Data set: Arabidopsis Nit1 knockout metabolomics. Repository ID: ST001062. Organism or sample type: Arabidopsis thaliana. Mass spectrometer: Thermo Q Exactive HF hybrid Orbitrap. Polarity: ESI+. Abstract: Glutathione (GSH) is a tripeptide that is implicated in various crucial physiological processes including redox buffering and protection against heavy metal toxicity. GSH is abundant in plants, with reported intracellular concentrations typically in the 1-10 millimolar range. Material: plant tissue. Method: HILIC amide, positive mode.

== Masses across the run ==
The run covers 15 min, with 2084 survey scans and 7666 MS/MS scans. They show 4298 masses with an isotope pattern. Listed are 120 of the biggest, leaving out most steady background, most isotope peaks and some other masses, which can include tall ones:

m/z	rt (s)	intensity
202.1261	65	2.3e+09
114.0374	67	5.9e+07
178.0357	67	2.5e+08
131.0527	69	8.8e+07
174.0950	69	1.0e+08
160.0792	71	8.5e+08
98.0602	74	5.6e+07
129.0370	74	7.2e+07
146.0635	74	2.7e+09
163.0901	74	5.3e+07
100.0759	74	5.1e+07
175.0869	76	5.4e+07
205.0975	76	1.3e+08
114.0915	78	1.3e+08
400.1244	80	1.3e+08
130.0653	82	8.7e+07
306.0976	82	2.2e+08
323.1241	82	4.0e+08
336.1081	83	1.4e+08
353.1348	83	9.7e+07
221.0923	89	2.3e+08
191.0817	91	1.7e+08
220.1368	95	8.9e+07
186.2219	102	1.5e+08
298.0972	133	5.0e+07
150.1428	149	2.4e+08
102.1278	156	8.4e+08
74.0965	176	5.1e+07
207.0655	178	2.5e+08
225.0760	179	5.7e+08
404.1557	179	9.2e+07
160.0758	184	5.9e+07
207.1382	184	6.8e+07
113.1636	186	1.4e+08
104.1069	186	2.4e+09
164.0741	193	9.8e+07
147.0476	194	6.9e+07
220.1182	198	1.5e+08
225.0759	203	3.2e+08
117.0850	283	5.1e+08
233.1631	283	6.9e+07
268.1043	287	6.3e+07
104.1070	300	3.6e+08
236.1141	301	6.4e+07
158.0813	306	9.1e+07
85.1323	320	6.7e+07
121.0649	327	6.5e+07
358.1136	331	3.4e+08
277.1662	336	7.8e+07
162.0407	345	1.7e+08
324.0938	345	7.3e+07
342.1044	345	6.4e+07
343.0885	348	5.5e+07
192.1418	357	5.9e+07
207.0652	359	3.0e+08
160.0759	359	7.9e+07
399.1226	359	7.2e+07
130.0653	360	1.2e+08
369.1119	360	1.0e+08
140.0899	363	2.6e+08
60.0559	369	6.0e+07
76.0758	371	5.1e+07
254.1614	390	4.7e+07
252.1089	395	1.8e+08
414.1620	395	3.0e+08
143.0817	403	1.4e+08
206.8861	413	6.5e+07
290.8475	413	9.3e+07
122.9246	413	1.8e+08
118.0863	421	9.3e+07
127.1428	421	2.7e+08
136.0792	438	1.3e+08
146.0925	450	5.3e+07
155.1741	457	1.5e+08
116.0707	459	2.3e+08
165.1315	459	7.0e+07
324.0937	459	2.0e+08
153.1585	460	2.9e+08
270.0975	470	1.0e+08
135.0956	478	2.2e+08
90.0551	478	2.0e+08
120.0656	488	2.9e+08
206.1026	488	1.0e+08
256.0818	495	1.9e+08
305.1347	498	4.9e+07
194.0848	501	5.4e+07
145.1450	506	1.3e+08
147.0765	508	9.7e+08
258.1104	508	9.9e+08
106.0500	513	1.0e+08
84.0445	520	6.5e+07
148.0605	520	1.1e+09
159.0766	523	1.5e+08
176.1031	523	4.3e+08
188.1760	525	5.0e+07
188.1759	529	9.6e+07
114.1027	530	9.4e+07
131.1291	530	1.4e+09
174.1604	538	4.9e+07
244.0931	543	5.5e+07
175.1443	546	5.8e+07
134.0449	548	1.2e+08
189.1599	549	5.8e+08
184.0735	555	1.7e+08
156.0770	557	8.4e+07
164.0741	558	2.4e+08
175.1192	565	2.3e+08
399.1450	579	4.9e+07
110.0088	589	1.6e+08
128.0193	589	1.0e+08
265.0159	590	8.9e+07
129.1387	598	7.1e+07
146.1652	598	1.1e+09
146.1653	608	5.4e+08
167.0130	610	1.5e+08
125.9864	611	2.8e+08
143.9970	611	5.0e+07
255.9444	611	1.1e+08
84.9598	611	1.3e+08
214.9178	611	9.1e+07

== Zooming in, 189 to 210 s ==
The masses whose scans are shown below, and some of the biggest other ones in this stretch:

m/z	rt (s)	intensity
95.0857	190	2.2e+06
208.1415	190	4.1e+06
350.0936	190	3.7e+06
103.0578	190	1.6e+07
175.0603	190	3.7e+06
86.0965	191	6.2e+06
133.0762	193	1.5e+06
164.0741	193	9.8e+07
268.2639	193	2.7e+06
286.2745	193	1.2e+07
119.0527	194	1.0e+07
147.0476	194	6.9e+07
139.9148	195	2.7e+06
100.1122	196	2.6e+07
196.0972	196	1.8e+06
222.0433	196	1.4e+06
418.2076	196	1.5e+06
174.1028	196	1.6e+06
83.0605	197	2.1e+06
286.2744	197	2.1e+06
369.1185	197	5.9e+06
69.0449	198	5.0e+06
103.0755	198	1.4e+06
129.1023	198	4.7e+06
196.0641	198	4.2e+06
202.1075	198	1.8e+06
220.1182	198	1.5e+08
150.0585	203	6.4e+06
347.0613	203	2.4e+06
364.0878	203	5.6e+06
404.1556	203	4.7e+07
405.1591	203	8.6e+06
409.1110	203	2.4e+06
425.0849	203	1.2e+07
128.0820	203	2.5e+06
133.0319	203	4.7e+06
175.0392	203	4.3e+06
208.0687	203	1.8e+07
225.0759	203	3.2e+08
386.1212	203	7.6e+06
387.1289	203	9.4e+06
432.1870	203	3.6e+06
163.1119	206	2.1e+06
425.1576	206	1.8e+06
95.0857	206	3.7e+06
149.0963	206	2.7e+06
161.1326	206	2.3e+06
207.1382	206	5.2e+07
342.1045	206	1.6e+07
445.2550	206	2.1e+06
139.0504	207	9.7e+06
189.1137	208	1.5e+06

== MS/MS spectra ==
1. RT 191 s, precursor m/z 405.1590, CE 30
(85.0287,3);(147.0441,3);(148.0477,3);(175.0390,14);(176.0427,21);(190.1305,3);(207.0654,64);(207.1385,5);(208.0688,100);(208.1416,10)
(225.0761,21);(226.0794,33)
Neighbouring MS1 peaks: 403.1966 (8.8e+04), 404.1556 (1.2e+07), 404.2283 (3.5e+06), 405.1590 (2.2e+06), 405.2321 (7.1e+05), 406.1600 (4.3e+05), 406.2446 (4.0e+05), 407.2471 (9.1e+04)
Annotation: Composition C17H26NO10+; not identified further. The selected precursor is its M+1 isotope peak.

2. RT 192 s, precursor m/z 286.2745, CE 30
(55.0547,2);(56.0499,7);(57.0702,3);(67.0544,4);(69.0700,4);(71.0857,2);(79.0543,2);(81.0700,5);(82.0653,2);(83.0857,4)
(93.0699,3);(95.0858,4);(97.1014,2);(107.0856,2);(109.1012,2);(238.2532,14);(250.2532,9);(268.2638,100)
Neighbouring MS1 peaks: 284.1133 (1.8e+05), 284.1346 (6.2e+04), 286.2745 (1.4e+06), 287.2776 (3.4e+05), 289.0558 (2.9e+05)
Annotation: Likely formula C17H35NO2 ([M+H]+, ion C17H36NO2+). (p = 0.99). Class: Organooxygen compounds.
Peaks:
  m/z 56.0499 C3H6N+
  m/z 69.0700 C5H9+
  m/z 81.0700 C6H9+
  m/z 95.0858 C7H11+
  m/z 238.2532 C16H32N+ (loss of CH4O2)
  m/z 250.2532 C17H32N+ (loss of 2 H2O)
  m/z 268.2638 C17H34NO+ (loss of H2O)

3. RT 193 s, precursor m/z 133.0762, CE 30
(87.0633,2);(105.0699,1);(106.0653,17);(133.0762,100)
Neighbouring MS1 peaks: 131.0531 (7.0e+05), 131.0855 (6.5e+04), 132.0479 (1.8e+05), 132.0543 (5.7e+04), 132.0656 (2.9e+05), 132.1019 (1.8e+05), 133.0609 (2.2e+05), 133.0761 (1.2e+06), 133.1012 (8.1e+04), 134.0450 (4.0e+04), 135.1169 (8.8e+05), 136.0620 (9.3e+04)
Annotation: Likely formula C8H8N2 ([M+H]+, ion C8H9N2+). (p = 0.84).
Peaks:
  m/z 106.0653 C7H8N+ (loss of HCN)
  m/z 133.0762 C8H9N2+ precursor

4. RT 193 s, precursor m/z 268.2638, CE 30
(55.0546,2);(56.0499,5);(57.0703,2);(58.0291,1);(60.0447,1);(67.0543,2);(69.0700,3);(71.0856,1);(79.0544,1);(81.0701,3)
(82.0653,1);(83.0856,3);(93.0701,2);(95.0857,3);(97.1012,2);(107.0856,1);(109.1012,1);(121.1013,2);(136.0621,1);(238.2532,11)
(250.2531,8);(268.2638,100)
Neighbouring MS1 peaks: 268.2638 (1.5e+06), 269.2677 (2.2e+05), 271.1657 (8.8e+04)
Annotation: Comes out with scan 2, and the two masses fit one molecule, C17H35NO2, as [M+H]+ there and [M+H-H2O]+ here. That would make the ion C17H34NO+.
Peaks:
  m/z 55.0546 C4H7+
  m/z 56.0499 C3H6N+
  m/z 57.0703 C4H9+
  m/z 58.0291 C2H4NO+
  m/z 60.0447 C2H6NO+
  m/z 67.0543 C5H7+
  m/z 69.0700 C5H9+
  m/z 71.0856 C5H11+
  m/z 79.0544 C6H7+
  m/z 81.0701 C6H9+
  m/z 82.0653 C5H8N+
  m/z 83.0856 C6H11+
  m/z 93.0701 C7H9+
  m/z 95.0857 C7H11+
  m/z 97.1012 C7H13+
  m/z 107.0856 C8H11+
  m/z 109.1012 C8H13+
  m/z 121.1013 C9H13+
  m/z 238.2532 C16H32N+ (loss of CH2O)
  m/z 250.2531 C17H32N+ (loss of H2O)
  m/z 268.2638 C17H34NO+ precursor

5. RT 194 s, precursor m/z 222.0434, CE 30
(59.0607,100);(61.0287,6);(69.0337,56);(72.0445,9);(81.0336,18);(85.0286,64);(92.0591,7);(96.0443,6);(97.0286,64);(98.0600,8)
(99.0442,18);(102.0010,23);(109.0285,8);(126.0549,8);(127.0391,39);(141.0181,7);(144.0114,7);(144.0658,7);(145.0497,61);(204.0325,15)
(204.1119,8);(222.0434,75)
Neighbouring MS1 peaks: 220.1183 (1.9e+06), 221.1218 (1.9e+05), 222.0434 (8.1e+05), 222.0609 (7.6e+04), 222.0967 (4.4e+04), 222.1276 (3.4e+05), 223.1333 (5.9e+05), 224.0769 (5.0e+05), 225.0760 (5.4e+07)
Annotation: Ion formula probably C7H12NO5S+. (p = 0.77).
Peaks:
  m/z 61.0287 C2H5O2+
  m/z 69.0337 C4H5O+
  m/z 72.0445 C3H6NO+
  m/z 81.0336 C5H5O+
  m/z 85.0286 C4H5O2+
  m/z 96.0443 C5H6NO+
  m/z 97.0286 C5H5O2+
  m/z 98.0600 C5H8NO+
  m/z 99.0442 C5H7O2+
  m/z 102.0010 C3H4NOS+
  m/z 109.0285 C6H5O2+
  m/z 126.0549 C6H8NO2+ (loss of CH4O3S)
  m/z 127.0391 C6H7O3+ (loss of CH5NO2S)
  m/z 141.0181 C6H5O4+
  m/z 144.0114 C5H6NO2S+ (loss of C2H6O3)
  m/z 144.0658 C6H10NO3+ (loss of CH2O2S)
  m/z 145.0497 C6H9O4+ (loss of CH3NOS)
  m/z 204.0325 C7H10NO4S+ (loss of H2O)
  m/z 222.0434 C7H12NO5S+ precursor

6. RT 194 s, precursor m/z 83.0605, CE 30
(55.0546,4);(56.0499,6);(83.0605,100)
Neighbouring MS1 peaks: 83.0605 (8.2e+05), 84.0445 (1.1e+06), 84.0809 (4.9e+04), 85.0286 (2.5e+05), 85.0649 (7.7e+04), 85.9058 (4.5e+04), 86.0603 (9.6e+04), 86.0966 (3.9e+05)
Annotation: Likely formula C4H6N2 ([M+H]+, ion C4H7N2+). (p = 0.93).
Chance of each structure for C4H6N2 [M+H]+:
  9% Fomepizole, Cc1cn[nH]c1
  5% 4-methylimidazole, Cc1cnc[nH]1
  4% N-methylpyrazole, Cn1cccn1
  3% 5-methyl-1H-pyrazole, Cc1ccn[nH]1
  3% 1-Methylimidazole, Cn1ccnc1
  76% not listed
Peaks:
  m/z 56.0499 C3H6N+ (loss of HCN)
  m/z 83.0605 C4H7N2+ precursor

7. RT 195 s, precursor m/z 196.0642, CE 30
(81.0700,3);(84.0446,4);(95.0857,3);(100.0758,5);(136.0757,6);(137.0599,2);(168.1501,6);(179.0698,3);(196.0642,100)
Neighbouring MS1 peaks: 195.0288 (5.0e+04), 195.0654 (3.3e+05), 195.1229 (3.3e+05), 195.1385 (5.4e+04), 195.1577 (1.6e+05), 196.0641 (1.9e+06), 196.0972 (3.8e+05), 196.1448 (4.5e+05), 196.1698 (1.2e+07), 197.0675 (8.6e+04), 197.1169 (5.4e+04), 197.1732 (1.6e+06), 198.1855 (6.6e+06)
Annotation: Ion formula probably C6H14NO4S+. The spectrum may be mixed.

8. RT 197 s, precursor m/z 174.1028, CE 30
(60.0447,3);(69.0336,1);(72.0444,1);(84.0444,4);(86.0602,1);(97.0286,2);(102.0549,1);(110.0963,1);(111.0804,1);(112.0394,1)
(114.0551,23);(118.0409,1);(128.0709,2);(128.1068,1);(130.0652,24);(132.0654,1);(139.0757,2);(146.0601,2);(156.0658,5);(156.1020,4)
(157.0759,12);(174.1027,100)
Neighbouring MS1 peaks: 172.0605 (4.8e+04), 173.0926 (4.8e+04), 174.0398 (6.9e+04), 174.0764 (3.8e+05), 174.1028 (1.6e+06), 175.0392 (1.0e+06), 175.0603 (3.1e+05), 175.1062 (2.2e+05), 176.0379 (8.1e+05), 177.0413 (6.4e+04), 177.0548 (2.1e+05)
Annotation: Likely formula C10H11N3 ([M+H]+, ion C10H12N3+).

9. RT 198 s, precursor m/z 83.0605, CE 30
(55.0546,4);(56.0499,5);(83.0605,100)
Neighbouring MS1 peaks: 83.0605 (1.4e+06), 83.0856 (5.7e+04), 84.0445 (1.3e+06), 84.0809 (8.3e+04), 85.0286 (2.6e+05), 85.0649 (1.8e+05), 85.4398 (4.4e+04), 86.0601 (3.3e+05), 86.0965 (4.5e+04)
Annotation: Likely formula C4H6N2 ([M+H]+, ion C4H7N2+). (p = 0.93).
Chance of each structure for C4H6N2 [M+H]+:
  9% Fomepizole, Cc1cn[nH]c1
  5% 4-methylimidazole, Cc1cnc[nH]1
  4% N-methylpyrazole, Cn1cccn1
  3% 5-methyl-1H-pyrazole, Cc1ccn[nH]1
  3% 1-Methylimidazole, Cn1ccnc1
  76% not listed
Peaks:
  m/z 56.0499 C3H6N+ (loss of HCN)
  m/z 83.0605 C4H7N2+ precursor

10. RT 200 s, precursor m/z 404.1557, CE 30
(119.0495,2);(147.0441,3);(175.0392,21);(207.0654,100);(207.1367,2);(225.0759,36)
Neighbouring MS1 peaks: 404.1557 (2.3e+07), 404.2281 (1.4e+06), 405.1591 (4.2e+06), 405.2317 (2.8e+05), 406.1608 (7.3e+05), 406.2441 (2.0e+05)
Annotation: [M+NH4]+ of C17H22O10; a weak lead is Sinapic acid O-glucoside, COc1cc(C=CC(=O)O)cc(OC)c1OC1OC(CO)C(O)C(O)C1O or something close to it. (p = 0.52).
Chance of each structure for C17H22O10 [M+NH4]+:
  38% Sinapic acid O-glucoside, COc1cc(C=CC(=O)O)cc(OC)c1OC1OC(CO)C(O)C(O)C1O
  38% Sinapoylhexoside, COc1cc(C=CC(=O)OC2OC(CO)C(O)C(O)C2O)cc(OC)c1O
  24% not listed
Peaks:
  m/z 175.0392 C10H7O3+
  m/z 207.0654 C11H11O4+
  m/z 225.0759 C11H13O5+

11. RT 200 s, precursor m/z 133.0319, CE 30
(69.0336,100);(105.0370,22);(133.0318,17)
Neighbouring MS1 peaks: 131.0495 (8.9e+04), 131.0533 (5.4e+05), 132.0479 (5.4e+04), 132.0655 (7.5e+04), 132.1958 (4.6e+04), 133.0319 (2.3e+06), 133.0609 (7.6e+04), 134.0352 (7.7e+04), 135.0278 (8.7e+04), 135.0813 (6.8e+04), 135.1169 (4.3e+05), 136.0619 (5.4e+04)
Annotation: Ion formula probably C5H9O2S+. (p = 0.81).
Chance of each structure for C5H8O2S [M+H]+:
  37% methylsulfanyl 2-methylprop-2-enoate, C=C(C)C(=O)OSC
  63% not listed
Peaks:
  m/z 69.0336 C4H5O+ (loss of CH4OS)
  m/z 105.0370 C4H9OS+ (loss of CO)
  m/z 133.0318 C5H9O2S+ precursor

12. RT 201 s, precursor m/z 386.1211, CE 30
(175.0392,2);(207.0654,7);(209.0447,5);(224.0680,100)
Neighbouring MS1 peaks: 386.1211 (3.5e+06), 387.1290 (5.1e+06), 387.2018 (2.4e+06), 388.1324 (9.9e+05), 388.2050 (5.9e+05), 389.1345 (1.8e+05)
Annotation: Tentative formulas, best first: C13H25NO10P+ 0.59; C18H21NNaO7+ 0.31. If C13H25NO10P+: peaks explained: 224.0680 C7H15NO5P+, 209.0447 C10H9O5+, 207.0654 C11H11O4+. Neutral losses: C6H10O5 to 224.0680.

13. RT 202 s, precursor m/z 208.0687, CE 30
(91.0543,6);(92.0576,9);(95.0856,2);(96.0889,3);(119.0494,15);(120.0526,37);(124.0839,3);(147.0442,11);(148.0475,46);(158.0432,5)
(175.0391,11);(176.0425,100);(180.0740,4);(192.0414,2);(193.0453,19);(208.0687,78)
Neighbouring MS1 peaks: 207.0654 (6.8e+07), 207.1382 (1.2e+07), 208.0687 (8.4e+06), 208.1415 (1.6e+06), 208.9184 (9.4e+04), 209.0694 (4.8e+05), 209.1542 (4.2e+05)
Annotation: Composition C11H11O4+; not identified further. The selected precursor is its M+1 isotope peak.

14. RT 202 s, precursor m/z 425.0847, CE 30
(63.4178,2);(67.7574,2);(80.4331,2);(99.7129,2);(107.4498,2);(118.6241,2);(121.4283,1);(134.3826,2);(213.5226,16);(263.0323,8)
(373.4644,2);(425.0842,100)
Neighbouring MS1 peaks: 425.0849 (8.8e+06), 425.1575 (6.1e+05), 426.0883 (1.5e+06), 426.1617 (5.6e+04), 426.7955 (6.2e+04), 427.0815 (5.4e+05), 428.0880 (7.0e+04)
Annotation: Elutes with scan 10, and together they fit one molecule, C17H22O10, as [M+NH4]+ there and [M+K]+ here. The ion is then C17H22KO10+.

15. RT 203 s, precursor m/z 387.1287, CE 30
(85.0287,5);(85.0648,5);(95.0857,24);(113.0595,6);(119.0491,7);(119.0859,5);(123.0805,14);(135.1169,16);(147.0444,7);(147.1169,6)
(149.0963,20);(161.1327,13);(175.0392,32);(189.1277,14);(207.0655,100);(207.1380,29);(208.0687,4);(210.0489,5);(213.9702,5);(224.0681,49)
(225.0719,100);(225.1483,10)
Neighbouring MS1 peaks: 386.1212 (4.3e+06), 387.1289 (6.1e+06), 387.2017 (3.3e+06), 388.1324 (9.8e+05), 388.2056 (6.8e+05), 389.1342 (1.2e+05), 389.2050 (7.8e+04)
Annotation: Appears at about the same time as scan 10, and together they fit one molecule, C17H22O10, as [M+NH4]+ there and [M+H]+ here. The ion is then C17H23O10+.
Peaks:
  m/z 85.0287 C4H5O2+
  m/z 85.0648 C5H9O+
  m/z 95.0857 C7H11+
  m/z 113.0595 C6H9O2+
  m/z 119.0491 C8H7O+
  m/z 119.0859 C9H11+
  m/z 123.0805 C8H11O+
  m/z 135.1169 C10H15+
  m/z 147.0444 C9H7O2+
  m/z 147.1169 C11H15+
  m/z 149.0963 C10H13O+
  m/z 161.1327 C12H17+
  m/z 175.0392 C10H7O3+
  m/z 189.1277 C13H17O+
  m/z 207.0655 C11H11O4+
  m/z 207.1380 C13H19O2+
  m/z 224.0681 C11H12O5+•
  m/z 225.1483 C13H21O3+

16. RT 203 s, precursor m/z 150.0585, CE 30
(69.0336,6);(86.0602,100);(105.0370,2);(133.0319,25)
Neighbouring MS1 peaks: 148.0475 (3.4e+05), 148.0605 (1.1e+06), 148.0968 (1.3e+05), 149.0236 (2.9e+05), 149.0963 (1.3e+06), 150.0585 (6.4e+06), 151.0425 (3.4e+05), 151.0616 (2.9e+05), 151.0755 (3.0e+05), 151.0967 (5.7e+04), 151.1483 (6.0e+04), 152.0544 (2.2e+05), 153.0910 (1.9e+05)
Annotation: Likely formula C5H11NO2S ([M+H]+, ion C5H12NO2S+). (p = 0.96).
Chance of each structure for C5H11NO2S [M+H]+:
  11% 4-methylsulfinylbutanamide, CS(=O)CCCC(N)=O
  89% not listed
Peaks:
  m/z 69.0336 C4H5O+
  m/z 86.0602 C4H8NO+ (loss of CH4OS)
  m/z 133.0319 C5H9O2S+ (loss of NH3)

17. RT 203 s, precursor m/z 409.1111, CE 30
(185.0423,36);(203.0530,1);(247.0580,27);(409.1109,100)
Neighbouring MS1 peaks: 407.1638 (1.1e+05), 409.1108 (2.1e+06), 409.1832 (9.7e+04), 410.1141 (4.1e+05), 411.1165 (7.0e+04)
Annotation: Comes out with scan 10, and together they fit one molecule, C17H22O10, as [M+NH4]+ there and [M+Na]+ here. Without that clue: [M+Na]+ of C17H22O10; a weak lead is Sinapoylhexoside, COc1cc(C=CC(=O)OC2OC(CO)C(O)C(O)C2O)cc(OC)c1O or something close to it. (p = 0.64).
Chance of each structure for C17H22O10 [M+Na]+:
  13% Sinapoylhexoside, COc1cc(C=CC(=O)OC2OC(CO)C(O)C(O)C2O)cc(OC)c1O
  7% Sinapic acid O-glucoside, COc1cc(C=CC(=O)O)cc(OC)c1OC1OC(CO)C(O)C(O)C1O
  80% not listed
Peaks:
  m/z 185.0423 C6H10NaO5+
  m/z 247.0580 C11H12NaO5+
  m/z 409.1109 C17H22NaO10+ precursor

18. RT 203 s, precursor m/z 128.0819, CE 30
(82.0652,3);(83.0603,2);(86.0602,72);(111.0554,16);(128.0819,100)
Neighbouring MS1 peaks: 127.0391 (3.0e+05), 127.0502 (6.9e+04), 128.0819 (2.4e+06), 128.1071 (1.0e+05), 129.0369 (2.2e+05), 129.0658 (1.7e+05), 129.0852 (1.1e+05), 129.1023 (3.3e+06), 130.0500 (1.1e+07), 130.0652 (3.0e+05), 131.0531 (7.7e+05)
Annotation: Composition C5H10N3O+; not identified further. (p = 1.00).
Peaks:
  m/z 86.0602 C4H8NO+ (loss of CH2N2)
  m/z 111.0554 C5H7N2O+ (loss of NH3)
  m/z 128.0819 C5H10N3O+ precursor

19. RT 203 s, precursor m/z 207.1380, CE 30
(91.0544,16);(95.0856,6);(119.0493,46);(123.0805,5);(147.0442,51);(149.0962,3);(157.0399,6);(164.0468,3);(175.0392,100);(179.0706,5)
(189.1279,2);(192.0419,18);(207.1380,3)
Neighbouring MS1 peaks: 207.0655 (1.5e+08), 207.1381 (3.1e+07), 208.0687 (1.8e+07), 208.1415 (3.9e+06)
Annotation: Ion formula probably C13H19O2+. Possibly formed in the source. Much of the strong signal is not assigned to this ion. The spectrum may be mixed.

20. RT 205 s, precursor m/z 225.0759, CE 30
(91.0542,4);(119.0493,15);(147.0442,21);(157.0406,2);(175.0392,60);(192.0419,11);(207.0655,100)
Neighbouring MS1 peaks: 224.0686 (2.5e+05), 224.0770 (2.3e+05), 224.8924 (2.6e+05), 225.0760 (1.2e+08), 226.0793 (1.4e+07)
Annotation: Level 2: Sinapic acid | C11H12O5 | [M+H]+ | COc1cc(C=CC(=O)O)cc(OC)c1O. Belongs to Phenylpropanoids and polyketides / Cinnamic acids and derivatives.
Peaks:
  m/z 91.0542 C7H7+ benzyl/tropylium
  m/z 119.0493 C8H7O+
  m/z 147.0442 C9H7O2+ coumaroyl acylium
  m/z 175.0392 C10H7O3+
  m/z 192.0419 C10H8O4+•
  m/z 207.0655 C11H11O4+ (loss of H2O)

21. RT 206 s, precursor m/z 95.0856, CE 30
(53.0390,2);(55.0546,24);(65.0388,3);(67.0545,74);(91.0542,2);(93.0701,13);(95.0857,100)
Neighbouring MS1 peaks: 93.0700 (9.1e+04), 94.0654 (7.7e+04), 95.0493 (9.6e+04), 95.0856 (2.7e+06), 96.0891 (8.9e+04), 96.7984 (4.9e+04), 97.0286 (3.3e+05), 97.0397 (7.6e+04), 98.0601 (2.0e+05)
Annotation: Composition C7H11+; not identified further. (p = 1.00).
Peaks:
  m/z 55.0546 C4H7+ (loss of C3H4)
  m/z 67.0545 C5H7+ (loss of C2H4)
  m/z 95.0857 C7H11+ precursor

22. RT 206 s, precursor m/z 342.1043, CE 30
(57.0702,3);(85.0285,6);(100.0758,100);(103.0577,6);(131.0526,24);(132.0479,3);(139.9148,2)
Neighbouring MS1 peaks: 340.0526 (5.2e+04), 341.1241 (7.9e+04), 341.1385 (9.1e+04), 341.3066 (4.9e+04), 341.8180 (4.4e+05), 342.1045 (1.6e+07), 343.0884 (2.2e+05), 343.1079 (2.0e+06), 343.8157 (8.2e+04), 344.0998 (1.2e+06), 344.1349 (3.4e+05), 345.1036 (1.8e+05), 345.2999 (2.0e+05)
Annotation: Likely formula C12H23NO6S2 ([M+H]+, ion C12H24NO6S2+). (p = 0.98). Class: Organooxygen compounds.
Chance of each structure for C12H23NO6S2 [M+H]+:
  26% 4-(methylthio)butyldesulfoglucosinolate, CSCCCCC(=NO)SC1OC(CO)C(O)C(O)C1O
  74% not listed
Peaks:
  m/z 85.0285 C4H5O2+
  m/z 100.0758 C5H10NO+
  m/z 103.0577 C5H11S+
  m/z 131.0526 C6H11OS+

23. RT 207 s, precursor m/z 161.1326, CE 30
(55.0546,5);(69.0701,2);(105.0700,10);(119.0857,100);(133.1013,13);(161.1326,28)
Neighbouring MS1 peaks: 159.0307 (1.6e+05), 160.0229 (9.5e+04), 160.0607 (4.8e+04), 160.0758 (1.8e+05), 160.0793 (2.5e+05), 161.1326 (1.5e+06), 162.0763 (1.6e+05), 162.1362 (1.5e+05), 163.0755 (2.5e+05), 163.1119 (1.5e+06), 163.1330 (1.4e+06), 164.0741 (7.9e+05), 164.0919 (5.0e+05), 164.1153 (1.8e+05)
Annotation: Composition C12H17+; not identified further. (p = 1.00).
Peaks:
  m/z 55.0546 C4H7+
  m/z 105.0700 C8H9+ (loss of C4H8)
  m/z 119.0857 C9H11+ (loss of C3H6)
  m/z 133.1013 C10H13+ (loss of C2H4)
  m/z 161.1326 C12H17+ precursor

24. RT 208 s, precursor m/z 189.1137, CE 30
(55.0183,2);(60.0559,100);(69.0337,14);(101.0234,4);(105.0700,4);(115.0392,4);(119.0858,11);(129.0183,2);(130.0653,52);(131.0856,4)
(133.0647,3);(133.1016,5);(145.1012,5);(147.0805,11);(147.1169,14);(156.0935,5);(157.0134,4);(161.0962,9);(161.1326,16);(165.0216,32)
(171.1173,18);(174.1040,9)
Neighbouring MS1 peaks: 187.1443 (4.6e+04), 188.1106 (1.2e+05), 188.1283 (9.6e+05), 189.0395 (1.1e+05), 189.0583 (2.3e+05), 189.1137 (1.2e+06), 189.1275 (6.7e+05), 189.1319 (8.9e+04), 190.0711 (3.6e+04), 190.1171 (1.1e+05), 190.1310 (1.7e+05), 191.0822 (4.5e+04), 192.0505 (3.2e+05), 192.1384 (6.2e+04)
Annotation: By mass alone: 147.1169 C11H15+, 130.0653 C9H8N+, 119.0858 C9H11+, 69.0337 C4H5O+.

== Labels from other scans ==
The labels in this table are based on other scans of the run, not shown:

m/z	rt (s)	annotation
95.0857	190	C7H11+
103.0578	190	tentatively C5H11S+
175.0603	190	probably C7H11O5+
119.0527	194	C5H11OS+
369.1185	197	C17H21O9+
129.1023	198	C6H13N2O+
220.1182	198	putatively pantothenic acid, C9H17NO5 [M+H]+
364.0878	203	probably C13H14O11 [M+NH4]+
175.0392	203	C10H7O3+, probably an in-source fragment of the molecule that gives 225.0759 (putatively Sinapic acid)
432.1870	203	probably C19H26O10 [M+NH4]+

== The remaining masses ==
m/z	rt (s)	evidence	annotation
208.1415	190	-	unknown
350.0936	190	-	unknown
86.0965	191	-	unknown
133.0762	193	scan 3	probably C8H8N2 [M+H]+
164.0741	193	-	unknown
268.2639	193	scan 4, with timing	probably [M+H-H2O]+ of the molecule that gives 286.2745 (C17H35NO2)
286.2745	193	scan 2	probably C17H35NO2 [M+H]+
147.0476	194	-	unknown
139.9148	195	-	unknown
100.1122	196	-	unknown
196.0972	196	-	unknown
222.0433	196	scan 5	tentatively C7H12NO5S+
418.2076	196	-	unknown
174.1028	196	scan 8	probably C10H11N3 [M+H]+
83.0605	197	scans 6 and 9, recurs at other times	probably C4H6N2 [M+H]+ (perhaps background, or a peak's tail)
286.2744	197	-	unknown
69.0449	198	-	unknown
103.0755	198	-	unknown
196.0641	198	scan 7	tentatively C6H14NO4S+ (the spectrum may be mixed)
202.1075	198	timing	probably [M+H-H2O]+ of the molecule that gives 220.1182 (putatively pantothenic acid)
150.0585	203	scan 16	probably C5H11NO2S [M+H]+
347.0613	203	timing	probably [M+H]+ of the molecule that gives 364.0878 (C13H14O11)
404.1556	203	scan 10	tentatively Sinapic acid O-glucoside or an isomer, C17H22O10 [M+NH4]+
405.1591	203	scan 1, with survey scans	probably an isotope peak of 404.1556
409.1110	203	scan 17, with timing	tentatively Sinapoylhexoside or an isomer, C17H22O10 [M+Na]+, though it may just be [M+Na]+ of the molecule that gives 404.1556 (tentatively Sinapic acid O-glucoside or an isomer)
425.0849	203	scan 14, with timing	probably [M+K]+ of the molecule that gives 404.1556 (tentatively Sinapic acid O-glucoside or an isomer)
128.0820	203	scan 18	C5H10N3O+
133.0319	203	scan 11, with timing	probably [M+H-NH3]+ of the molecule that gives 150.0585 (C5H11NO2S)
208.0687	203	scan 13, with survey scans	probably an isotope peak of 207.0655
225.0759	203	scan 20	putatively Sinapic acid, C11H12O5 [M+H]+
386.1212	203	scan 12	unknown
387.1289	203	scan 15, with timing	probably [M+H]+ of the molecule that gives 404.1556 (tentatively Sinapic acid O-glucoside or an isomer)
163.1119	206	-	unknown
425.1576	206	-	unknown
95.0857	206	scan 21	C7H11+
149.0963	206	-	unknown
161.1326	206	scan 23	C12H17+
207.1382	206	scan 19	tentatively C13H19O2+ (the spectrum may be mixed)
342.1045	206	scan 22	probably C12H23NO6S2 [M+H]+
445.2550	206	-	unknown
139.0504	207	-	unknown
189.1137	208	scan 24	unknown

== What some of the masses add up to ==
- At 193 s, 2 masses probably come from one molecule, C17H35NO2: 286.2745 [M+H]+ and 268.2639 [M+H-H2O]+.
- At 198 s, 2 masses probably come from one molecule, putatively pantothenic acid (C9H17NO5): 220.1182 [M+H]+ and 202.1075 [M+H-H2O]+.
- At 203 s, 3 masses probably come from one molecule, tentatively Sinapic acid O-glucoside or an isomer (C17H22O10): 404.1556 [M+NH4]+, 387.1289 [M+H]+ and 425.0849 [M+K]+.
- At 203 s, 2 masses probably come from one molecule, C5H11NO2S: 150.0585 [M+H]+ and 133.0319 [M+H-NH3]+.
- At 203 s, 2 masses probably come from one molecule, C13H14O11: 364.0878 [M+NH4]+ and 347.0613 [M+H]+.
- At 203 s, 2 masses probably come from one molecule, putatively Sinapic acid (C11H12O5): 225.0759 [M+H]+ and 175.0392 fragment.